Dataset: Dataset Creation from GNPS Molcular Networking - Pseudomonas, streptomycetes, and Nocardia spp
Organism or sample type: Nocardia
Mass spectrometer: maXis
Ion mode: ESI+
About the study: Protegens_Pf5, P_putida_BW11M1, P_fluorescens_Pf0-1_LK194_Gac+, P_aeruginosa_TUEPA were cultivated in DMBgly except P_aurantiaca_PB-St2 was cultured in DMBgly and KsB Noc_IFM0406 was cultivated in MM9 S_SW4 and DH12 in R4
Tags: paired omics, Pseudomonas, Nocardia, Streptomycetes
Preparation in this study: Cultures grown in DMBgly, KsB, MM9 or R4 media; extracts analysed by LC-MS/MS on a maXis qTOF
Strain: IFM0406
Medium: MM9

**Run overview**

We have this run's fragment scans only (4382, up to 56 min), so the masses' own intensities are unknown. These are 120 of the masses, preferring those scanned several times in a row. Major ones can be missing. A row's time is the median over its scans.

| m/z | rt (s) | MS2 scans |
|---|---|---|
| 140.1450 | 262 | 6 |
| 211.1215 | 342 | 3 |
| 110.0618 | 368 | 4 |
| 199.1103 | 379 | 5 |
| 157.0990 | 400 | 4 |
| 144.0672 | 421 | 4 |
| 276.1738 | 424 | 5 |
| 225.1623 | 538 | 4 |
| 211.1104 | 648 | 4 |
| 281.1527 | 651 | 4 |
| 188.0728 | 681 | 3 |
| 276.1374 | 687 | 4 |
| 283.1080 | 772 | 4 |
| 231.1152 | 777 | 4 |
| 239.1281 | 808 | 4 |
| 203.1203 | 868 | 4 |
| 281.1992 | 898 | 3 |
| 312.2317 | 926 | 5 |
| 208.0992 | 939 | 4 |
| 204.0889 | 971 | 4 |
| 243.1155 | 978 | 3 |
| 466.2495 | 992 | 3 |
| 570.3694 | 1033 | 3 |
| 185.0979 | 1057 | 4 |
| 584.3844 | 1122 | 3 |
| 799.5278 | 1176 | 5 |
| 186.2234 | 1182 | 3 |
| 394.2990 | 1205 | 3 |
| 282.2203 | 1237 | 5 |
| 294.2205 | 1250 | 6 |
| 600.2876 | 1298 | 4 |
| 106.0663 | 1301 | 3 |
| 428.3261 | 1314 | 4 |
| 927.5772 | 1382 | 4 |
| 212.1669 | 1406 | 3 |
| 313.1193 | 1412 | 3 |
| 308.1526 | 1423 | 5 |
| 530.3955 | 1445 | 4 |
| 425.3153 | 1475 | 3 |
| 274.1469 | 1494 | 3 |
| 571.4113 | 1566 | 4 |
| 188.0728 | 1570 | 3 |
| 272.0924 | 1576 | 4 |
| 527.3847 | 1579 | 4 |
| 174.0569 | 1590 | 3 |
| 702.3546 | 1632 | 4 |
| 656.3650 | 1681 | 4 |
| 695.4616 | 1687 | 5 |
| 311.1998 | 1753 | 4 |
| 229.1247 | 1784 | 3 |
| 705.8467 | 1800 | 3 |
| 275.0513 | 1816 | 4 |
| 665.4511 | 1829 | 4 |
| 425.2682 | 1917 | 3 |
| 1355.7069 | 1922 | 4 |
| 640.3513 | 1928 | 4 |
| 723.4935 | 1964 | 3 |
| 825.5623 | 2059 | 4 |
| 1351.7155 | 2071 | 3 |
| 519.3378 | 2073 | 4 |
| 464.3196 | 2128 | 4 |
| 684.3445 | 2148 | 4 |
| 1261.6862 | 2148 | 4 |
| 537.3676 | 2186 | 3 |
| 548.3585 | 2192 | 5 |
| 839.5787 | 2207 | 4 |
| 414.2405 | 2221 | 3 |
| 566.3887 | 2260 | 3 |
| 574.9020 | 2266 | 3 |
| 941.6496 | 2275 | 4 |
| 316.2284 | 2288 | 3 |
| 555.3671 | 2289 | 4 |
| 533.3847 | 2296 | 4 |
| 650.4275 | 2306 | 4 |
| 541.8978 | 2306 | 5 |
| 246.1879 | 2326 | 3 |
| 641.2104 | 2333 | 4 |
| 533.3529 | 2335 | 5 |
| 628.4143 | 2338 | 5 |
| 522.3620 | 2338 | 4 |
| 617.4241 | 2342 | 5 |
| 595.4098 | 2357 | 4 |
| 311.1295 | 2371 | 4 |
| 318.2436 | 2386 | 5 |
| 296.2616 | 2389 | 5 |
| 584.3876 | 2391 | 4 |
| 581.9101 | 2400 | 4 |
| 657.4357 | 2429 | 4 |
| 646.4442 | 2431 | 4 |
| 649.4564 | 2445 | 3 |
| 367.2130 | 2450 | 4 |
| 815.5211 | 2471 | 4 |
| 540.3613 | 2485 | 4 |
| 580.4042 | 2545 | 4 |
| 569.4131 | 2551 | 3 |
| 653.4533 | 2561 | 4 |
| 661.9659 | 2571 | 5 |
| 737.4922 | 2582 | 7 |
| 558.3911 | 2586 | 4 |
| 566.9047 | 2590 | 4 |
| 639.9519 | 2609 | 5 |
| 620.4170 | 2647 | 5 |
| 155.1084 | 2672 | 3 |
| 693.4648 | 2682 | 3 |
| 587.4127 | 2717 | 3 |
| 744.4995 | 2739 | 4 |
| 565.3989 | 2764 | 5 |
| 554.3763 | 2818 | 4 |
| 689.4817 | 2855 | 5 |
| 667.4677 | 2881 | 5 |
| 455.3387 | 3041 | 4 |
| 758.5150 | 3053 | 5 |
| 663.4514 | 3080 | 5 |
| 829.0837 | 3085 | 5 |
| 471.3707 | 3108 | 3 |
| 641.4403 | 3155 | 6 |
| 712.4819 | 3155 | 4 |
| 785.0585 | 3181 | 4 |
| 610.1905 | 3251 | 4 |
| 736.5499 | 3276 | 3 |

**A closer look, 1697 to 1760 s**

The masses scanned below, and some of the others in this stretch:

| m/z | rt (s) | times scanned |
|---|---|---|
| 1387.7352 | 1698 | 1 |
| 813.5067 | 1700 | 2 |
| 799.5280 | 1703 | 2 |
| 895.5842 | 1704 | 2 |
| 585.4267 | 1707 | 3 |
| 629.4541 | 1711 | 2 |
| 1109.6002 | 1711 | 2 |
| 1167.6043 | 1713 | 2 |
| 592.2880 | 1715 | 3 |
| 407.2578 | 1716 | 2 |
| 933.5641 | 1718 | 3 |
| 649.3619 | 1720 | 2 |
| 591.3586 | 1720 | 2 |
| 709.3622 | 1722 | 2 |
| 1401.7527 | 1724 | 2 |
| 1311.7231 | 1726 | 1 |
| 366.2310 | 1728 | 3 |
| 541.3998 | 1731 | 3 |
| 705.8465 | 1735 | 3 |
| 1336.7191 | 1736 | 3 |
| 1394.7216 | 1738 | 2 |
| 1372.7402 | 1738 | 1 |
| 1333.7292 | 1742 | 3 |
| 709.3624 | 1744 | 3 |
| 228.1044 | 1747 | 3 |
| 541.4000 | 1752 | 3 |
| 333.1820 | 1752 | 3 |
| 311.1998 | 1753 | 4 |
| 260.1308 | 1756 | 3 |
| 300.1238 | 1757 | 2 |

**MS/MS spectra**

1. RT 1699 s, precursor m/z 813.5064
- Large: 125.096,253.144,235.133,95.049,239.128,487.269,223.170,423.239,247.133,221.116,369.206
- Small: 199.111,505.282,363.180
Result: Likely formula C43H72O14 ([M+H]+, ion C43H73O14+). Estimated probability 0.75.
Peak assignments: 95.049 C6H7O+; 125.096 C8H13O+; 199.111 C14H15O+; 221.116 C13H17O3+; 223.170 C14H23O2+; 235.133 C14H19O3+; 239.128 C13H19O4+; 247.133 C15H19O3+; 253.144 C14H21O4+; 363.180 C20H27O6+; 369.206 C23H29O4+; 423.239 C23H35O7+; 505.282 C28H41O8+

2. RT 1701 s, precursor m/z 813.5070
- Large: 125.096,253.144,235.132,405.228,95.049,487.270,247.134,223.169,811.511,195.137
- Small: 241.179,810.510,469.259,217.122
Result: Ion formula probably C43H73O14+. Estimated probability 0.60.
Peak assignments: 95.049 C6H7O+; 125.096 C8H13O+; 217.122 C14H17O2+; 223.169 C14H23O2+; 235.132 C14H19O3+; 241.179 C14H25O3+; 247.134 C15H19O3+; 253.144 C14H21O4+; 405.228 C23H33O6+

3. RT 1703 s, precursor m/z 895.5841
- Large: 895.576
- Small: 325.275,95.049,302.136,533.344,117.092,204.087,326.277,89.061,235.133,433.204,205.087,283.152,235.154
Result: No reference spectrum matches. Formula: undetermined. By mass alone: 117.092 C6H13O2+, 89.061 C4H9O2+. Possible markers: 89.061 (polyethylene glycol unit).

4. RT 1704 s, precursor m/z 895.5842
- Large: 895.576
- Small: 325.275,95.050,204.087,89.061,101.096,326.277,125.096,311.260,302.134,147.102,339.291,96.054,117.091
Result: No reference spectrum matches. Formula: undetermined. By mass alone: 95.050 C6H7O+, 89.061 C4H9O2+. Possible markers: 89.061 (polyethylene glycol unit).

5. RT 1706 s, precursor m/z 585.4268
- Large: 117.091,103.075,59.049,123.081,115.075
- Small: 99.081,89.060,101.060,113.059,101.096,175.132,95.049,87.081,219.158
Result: Likely formula C29H60O11 ([M+H]+, ion C29H61O11+). Estimated probability 0.96.
Peak assignments: 59.049 C3H7O+; 87.081 C5H11O+; 89.060 C4H9O2+; 95.049 C6H7O+; 99.081 C6H11O+; 101.060 C5H9O2+; 101.096 C6H13O+; 103.075 C5H11O2+; 113.059 C6H9O2+; 115.075 C6H11O2+; 117.091 C6H13O2+; 123.081 C8H11O+; 175.132 C9H19O3+; 219.158 C11H23O4+
Structure candidates for C29H60O11 [M+H]+, most likely first: CCOCC(O)COC(C)COC(C)COC(C)COC(C)COC(C)COC(C)COC(C)COC(C)CO, p=13%; not listed, p=87%

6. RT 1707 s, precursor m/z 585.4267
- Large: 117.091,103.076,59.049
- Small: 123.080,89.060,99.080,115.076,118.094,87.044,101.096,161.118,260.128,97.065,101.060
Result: Likely formula C29H60O11 ([M+H]+, ion C29H61O11+). Estimated probability 0.96.
Peak assignments: 59.049 C3H7O+; 87.044 C4H7O2+; 89.060 C4H9O2+; 97.065 C6H9O+; 99.080 C6H11O+; 101.060 C5H9O2+; 101.096 C6H13O+; 103.076 C5H11O2+; 115.076 C6H11O2+; 117.091 C6H13O2+; 123.080 C8H11O+; 161.118 C8H17O3+
Structure candidates for C29H60O11 [M+H]+, most likely first: CCOCC(O)COC(C)COC(C)COC(C)COC(C)COC(C)COC(C)COC(C)COC(C)CO, p=13%; not listed, p=87%

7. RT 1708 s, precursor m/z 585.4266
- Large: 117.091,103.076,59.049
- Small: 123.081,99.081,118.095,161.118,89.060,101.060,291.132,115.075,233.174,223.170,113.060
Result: Likely formula C29H60O11 ([M+H]+, ion C29H61O11+). Estimated probability 0.96.
Peak assignments: 59.049 C3H7O+; 89.060 C4H9O2+; 99.081 C6H11O+; 101.060 C5H9O2+; 103.076 C5H11O2+; 113.060 C6H9O2+; 115.075 C6H11O2+; 117.091 C6H13O2+; 123.081 C8H11O+; 161.118 C8H17O3+; 223.170 C14H23O2+; 233.174 C12H25O4+
Structure candidates for C29H60O11 [M+H]+, most likely first: CCOCC(O)COC(C)COC(C)COC(C)COC(C)COC(C)COC(C)COC(C)COC(C)CO, p=13%; not listed, p=87%

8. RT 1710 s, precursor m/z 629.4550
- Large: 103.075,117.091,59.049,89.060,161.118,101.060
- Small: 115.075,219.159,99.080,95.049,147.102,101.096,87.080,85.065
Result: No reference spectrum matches. Formula: undetermined. By mass alone: 89.060 C4H9O2+, 59.049 C3H7O+. Possible markers: 89.060 (polyethylene glycol unit).

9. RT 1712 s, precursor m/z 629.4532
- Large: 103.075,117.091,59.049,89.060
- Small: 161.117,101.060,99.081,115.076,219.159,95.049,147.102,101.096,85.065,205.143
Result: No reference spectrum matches. Formula: undetermined. By mass alone: 147.102 C7H15O3+, 89.060 C4H9O2+, 59.049 C3H7O+. Possible markers: 89.060 (polyethylene glycol unit).

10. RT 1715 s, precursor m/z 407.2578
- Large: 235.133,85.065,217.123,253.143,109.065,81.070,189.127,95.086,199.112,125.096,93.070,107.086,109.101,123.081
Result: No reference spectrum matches. Ranked ion formulas (unconfirmed): C22H35N2O5+, score 0.41. By mass alone: 109.101 C8H13+, 107.086 C8H11+, 95.086 C7H11+, 93.070 C7H9+, 81.070 C6H9+.

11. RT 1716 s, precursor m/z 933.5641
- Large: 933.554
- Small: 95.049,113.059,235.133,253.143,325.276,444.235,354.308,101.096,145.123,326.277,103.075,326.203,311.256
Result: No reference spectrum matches. Formula: undetermined. By mass alone: 145.123 C8H17O2+.

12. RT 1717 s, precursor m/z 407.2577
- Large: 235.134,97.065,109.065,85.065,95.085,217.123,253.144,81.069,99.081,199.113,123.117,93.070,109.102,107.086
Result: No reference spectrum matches. Ranked ion formulas (unconfirmed): C22H35N2O5+, score 0.39. By mass alone: 123.117 C9H15+, 109.102 C8H13+, 107.086 C8H11+, 95.085 C7H11+, 93.070 C7H9+, 81.069 C6H9+.

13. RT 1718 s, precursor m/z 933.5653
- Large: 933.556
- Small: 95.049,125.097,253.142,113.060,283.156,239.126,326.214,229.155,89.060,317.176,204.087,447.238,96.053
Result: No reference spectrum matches. Formula: undetermined. By mass alone: 125.097 C8H13O+, 89.060 C4H9O2+.

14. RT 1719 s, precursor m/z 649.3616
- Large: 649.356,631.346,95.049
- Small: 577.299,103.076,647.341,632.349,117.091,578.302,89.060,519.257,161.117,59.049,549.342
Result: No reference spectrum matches. Formula: undetermined. Mass differences fit H2O to 631.346. By mass alone: 89.060 C4H9O2+, 59.049 C3H7O+. Possible markers: 89.060 (polyethylene glycol unit).

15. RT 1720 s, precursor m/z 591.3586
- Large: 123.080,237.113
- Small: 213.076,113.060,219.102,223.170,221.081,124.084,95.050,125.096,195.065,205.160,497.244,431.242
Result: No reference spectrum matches. Formula: undetermined. By mass alone: 113.060 C6H9O2+, 95.050 C6H7O+.

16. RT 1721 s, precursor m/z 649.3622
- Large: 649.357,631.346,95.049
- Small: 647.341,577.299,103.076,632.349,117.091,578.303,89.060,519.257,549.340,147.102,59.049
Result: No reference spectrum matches. Ranked ion formulas (unconfirmed): C33H54NaO11+, score 0.11. Mass differences fit H2O to 631.346. By mass alone: 89.060 C4H9O2+, 59.049 C3H7O+. Possible markers: 89.060 (polyethylene glycol unit).

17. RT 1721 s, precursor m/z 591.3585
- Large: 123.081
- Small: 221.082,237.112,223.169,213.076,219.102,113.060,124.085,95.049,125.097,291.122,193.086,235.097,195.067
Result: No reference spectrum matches. Ranked ion formulas (unconfirmed): C33H51O9+, score 0.43.

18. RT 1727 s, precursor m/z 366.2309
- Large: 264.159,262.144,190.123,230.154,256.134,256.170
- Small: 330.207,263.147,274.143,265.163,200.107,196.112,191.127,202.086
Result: Likely formula C20H31NO5 ([M+H]+, ion C20H32NO5+). Estimated probability 0.97.
Peak assignments: 190.123 C12H16NO+ loss of C8H16O4; 196.112 C14H14N+; 200.107 C13H14NO+; 230.154 C15H20NO+ loss of C5H12O4; 256.170 C17H22NO+; 262.144 C15H20NO3+ loss of C5H12O2; 264.159 C15H22NO3+ loss of C5H10O2; 330.207 C20H28NO3+ loss of 2 H2O

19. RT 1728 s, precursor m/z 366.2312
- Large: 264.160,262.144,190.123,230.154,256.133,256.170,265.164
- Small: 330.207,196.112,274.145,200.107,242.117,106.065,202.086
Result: Likely formula C20H31NO5 ([M+H]+, ion C20H32NO5+). Estimated probability 0.97.
Peak assignments: 106.065 C7H8N+; 190.123 C12H16NO+ loss of C8H16O4; 196.112 C14H14N+; 200.107 C13H14NO+; 230.154 C15H20NO+ loss of C5H12O4; 256.170 C17H22NO+; 262.144 C15H20NO3+ loss of C5H12O2; 264.160 C15H22NO3+ loss of C5H10O2; 330.207 C20H28NO3+ loss of 2 H2O

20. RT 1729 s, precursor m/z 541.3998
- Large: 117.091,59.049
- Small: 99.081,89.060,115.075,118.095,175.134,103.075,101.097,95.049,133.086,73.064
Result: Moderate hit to PPG (9), C(C)(COC(C)COC(C)COC(C)COC(C)COC(C)CO)OCC(C)OCC(C)OCC(C)O; C27H56O10 as [M+H]+. The formula is firmer than the structure.
Peak assignments: 59.049 C3H7O+; 99.081 C6H11O+; 101.097 C6H13O+; 115.075 C6H11O2+; 117.091 C6H13O2+; 175.134 C9H19O3+

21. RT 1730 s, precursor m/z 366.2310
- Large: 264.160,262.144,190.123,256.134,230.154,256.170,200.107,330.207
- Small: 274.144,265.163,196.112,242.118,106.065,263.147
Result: Likely formula C20H31NO5 ([M+H]+, ion C20H32NO5+). Estimated probability 0.97.
Peak assignments: 106.065 C7H8N+; 190.123 C12H16NO+ loss of C8H16O4; 196.112 C14H14N+; 200.107 C13H14NO+; 230.154 C15H20NO+ loss of C5H12O4; 256.170 C17H22NO+; 262.144 C15H20NO3+ loss of C5H12O2; 264.160 C15H22NO3+ loss of C5H10O2; 330.207 C20H28NO3+ loss of 2 H2O

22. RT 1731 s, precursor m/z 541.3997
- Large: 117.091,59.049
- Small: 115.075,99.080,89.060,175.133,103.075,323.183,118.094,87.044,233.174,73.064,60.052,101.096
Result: C27H56O10, [M+H]+: PPG (9) or an isomer (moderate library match). CC(O)COC(C)COC(C)COC(C)COC(C)COC(C)COC(C)COC(C)COC(C)CO.
Peak assignments: 59.049 C3H7O+; 99.080 C6H11O+; 101.096 C6H13O+; 115.075 C6H11O2+; 117.091 C6H13O2+; 175.133 C9H19O3+; 233.174 C12H25O4+

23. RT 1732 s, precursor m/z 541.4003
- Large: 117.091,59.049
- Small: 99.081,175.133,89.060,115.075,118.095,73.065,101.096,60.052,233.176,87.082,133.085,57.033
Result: [M+H]+ of C27H56O10, probably PPG (9), CC(O)COC(C)COC(C)COC(C)COC(C)COC(C)COC(C)COC(C)COC(C)CO. Estimated probability 0.89.
Peak assignments: 59.049 C3H7O+; 73.065 C4H9O+; 87.082 C5H11O+; 89.060 C4H9O2+ (*COC(C)CO); 99.081 C6H11O+; 101.096 C6H13O+; 115.075 C6H11O2+; 117.091 C6H13O2+; 133.085 C6H13O3+; 175.133 C9H19O3+; 233.176 C12H25O4+
Structure candidates for C27H56O10 [M+H]+, most likely first: PPG (9), CC(O)COC(C)COC(C)COC(C)COC(C)COC(C)COC(C)COC(C)COC(C)CO, p=89%; not listed, p=11%

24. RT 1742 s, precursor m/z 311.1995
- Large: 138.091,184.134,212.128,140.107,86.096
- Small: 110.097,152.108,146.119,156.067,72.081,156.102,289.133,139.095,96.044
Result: Ion formula C16H27N2O4+; adduct and structure open. Estimated probability 0.97.
Peak assignments: 72.081 C4H10N+; 86.096 C5H12N+; 96.044 C5H6NO+; 110.097 C7H12N+; 138.091 C8H12NO+ loss of C8H15NO3; 140.107 C8H14NO+ loss of C8H13NO3; 146.119 C7H16NO2+ loss of C9H11NO2; 152.108 C9H14NO+ loss of C7H13NO3; 156.102 C8H14NO2+ loss of C8H13NO2; 184.134 C10H18NO2+ loss of C6H9NO2; 212.128 C11H18NO3+ loss of C5H9NO

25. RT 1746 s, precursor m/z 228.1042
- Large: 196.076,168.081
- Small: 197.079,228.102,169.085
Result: Likely formula C14H13NO2 ([M+H]+, ion C14H14NO2+). Estimated probability 0.73.
Peak assignments: 168.081 C12H10N+ loss of C2H4O2; 196.076 C13H10NO+ loss of CH4O; 228.102 C14H14NO2+ (precursor)

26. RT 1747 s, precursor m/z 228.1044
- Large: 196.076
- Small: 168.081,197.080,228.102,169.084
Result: Likely formula C14H13NO2 ([M+H]+, ion C14H14NO2+). Estimated probability 0.73.
Peak assignments: 168.081 C12H10N+ loss of C2H4O2; 196.076 C13H10NO+ loss of CH4O; 228.102 C14H14NO2+ (precursor)

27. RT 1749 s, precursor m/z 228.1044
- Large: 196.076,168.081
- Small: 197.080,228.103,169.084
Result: Ion formula C14H14NO2+; adduct and structure open. Estimated probability 1.00.
Peak assignments: 168.081 C12H10N+ loss of C2H4O2; 196.076 C13H10NO+ loss of CH4O; 228.103 C14H14NO2+ (precursor)

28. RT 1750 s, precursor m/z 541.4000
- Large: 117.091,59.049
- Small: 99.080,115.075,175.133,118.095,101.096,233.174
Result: Level 2: PPG (9) | C27H56O10 | [M+H]+ | O(CC(C)O)C(C)COC(C)COC(C)COC(C)COC(C)COC(C)COC(C)COC(C)CO.
Peak assignments: 59.049 C3H7O+; 99.080 C6H11O+; 101.096 C6H13O+; 115.075 C6H11O2+; 117.091 C6H13O2+; 175.133 C9H19O3+; 233.174 C12H25O4+

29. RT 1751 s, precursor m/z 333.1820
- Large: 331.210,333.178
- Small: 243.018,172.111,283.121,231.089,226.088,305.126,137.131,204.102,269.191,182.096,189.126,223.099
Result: Ion formula C16H26N2NaO4+; adduct and structure open. Another ion of the same compound would help confirm this. Some main peaks are unassigned, so the spectrum may be mixed.

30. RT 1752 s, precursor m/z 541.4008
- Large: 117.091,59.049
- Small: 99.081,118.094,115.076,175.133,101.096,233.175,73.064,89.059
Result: C27H56O10, seen as [M+H]+; assigned to PPG (9), CC(O)COC(C)COC(C)COC(C)COC(C)COC(C)COC(C)COC(C)COC(C)CO. Estimated probability 0.91.
Peak assignments: 59.049 C3H7O+; 99.081 C6H11O+; 101.096 C6H13O+; 115.076 C6H11O2+; 117.091 C6H13O2+; 175.133 C9H19O3+; 233.175 C12H25O4+
Structure candidates for C27H56O10 [M+H]+, most likely first: PPG (9), CC(O)COC(C)COC(C)COC(C)COC(C)COC(C)COC(C)COC(C)COC(C)CO, p=91%; not listed, p=9%

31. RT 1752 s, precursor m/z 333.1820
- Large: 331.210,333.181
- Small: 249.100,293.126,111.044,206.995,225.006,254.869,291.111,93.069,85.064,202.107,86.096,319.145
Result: Ion formula C16H26N2NaO4+; adduct and structure open. Another ion of the same compound would help confirm this. Some main peaks are unassigned, so the spectrum may be mixed.

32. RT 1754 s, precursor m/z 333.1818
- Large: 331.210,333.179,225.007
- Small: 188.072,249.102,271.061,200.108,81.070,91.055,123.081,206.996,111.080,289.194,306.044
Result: Ion formula C16H26N2NaO4+; adduct and structure open. Another ion of the same compound would help confirm this. Some main peaks are unassigned, so the spectrum may be mixed.

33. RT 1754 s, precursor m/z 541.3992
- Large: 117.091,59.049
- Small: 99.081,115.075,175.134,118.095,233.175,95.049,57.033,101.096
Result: Level 2: PPG (9) | C27H56O10 | [M+H]+ | CC(O)COC(C)COC(C)COC(C)COC(C)COC(C)COC(C)COC(C)COC(C)CO.
Peak assignments: 57.033 C3H5O+; 59.049 C3H7O+; 99.081 C6H11O+; 101.096 C6H13O+; 115.075 C6H11O2+; 117.091 C6H13O2+; 175.134 C9H19O3+; 233.175 C12H25O4+

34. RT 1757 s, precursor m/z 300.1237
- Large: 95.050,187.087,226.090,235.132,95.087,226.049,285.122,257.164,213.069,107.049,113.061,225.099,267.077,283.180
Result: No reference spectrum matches. Formula: undetermined. By mass alone: 113.061 C6H9O2+, 95.087 C7H11+.

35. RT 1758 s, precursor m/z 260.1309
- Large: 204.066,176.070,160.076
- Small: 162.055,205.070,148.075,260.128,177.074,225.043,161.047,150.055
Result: Likely formula C15H17NO3 ([M+H]+, ion C15H18NO3+). Estimated probability 0.86.
Peak assignments: 148.075 C9H10NO+ loss of C6H8O2; 160.076 C10H10NO+ loss of C5H8O2; 162.055 C9H8NO2+ loss of C6H10O; 176.070 C10H10NO2+ loss of C5H8O; 204.066 C11H10NO3+ loss of C4H8; 260.128 C15H18NO3+ (precursor)

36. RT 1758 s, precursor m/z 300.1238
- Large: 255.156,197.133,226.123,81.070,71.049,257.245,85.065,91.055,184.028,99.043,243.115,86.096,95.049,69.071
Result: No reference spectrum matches. Formula: undetermined. By mass alone: 91.055 C7H7+, 86.096 C5H12N+, 85.065 C5H9O+, 81.070 C6H9+. Possible markers: 91.055 (benzyl or tropylium), 86.096 (leucine or isoleucine immonium).

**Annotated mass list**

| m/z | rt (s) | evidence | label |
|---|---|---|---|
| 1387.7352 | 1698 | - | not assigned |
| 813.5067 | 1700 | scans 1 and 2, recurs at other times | probably C43H72O14 [M+H]+ (perhaps background, or a peak's tail) |
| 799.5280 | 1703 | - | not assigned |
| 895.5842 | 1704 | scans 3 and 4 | not assigned |
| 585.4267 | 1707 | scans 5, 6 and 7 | probably C29H60O11 [M+H]+ |
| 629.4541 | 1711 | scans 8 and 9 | not assigned |
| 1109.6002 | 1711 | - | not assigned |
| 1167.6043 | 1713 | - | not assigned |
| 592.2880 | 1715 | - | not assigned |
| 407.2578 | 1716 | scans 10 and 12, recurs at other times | not assigned (perhaps background, or a peak's tail) |
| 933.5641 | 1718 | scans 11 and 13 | not assigned |
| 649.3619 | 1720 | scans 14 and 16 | not assigned |
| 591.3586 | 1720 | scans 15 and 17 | not assigned |
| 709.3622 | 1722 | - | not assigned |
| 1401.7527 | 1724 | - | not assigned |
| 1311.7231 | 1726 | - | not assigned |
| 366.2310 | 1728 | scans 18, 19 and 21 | probably C20H31NO5 [M+H]+ |
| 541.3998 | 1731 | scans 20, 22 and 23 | likely PPG (9), C27H56O10 [M+H]+, usually a lab contaminant |
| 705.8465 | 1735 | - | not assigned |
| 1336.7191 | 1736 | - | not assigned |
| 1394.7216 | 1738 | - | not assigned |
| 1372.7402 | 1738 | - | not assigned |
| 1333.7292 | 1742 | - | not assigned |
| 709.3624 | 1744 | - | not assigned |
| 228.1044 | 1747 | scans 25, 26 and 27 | probably C14H13NO2 [M+H]+ |
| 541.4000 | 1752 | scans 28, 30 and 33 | putatively PPG (9), C27H56O10 [M+H]+, usually a lab contaminant |
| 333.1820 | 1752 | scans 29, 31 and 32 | probably C16H26N2NaO4+ (the spectrum may be mixed) |
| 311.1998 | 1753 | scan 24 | C16H27N2O4+ |
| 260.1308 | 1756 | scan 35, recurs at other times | probably C15H17NO3 [M+H]+ (perhaps background, or a peak's tail) |
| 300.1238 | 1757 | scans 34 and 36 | not assigned |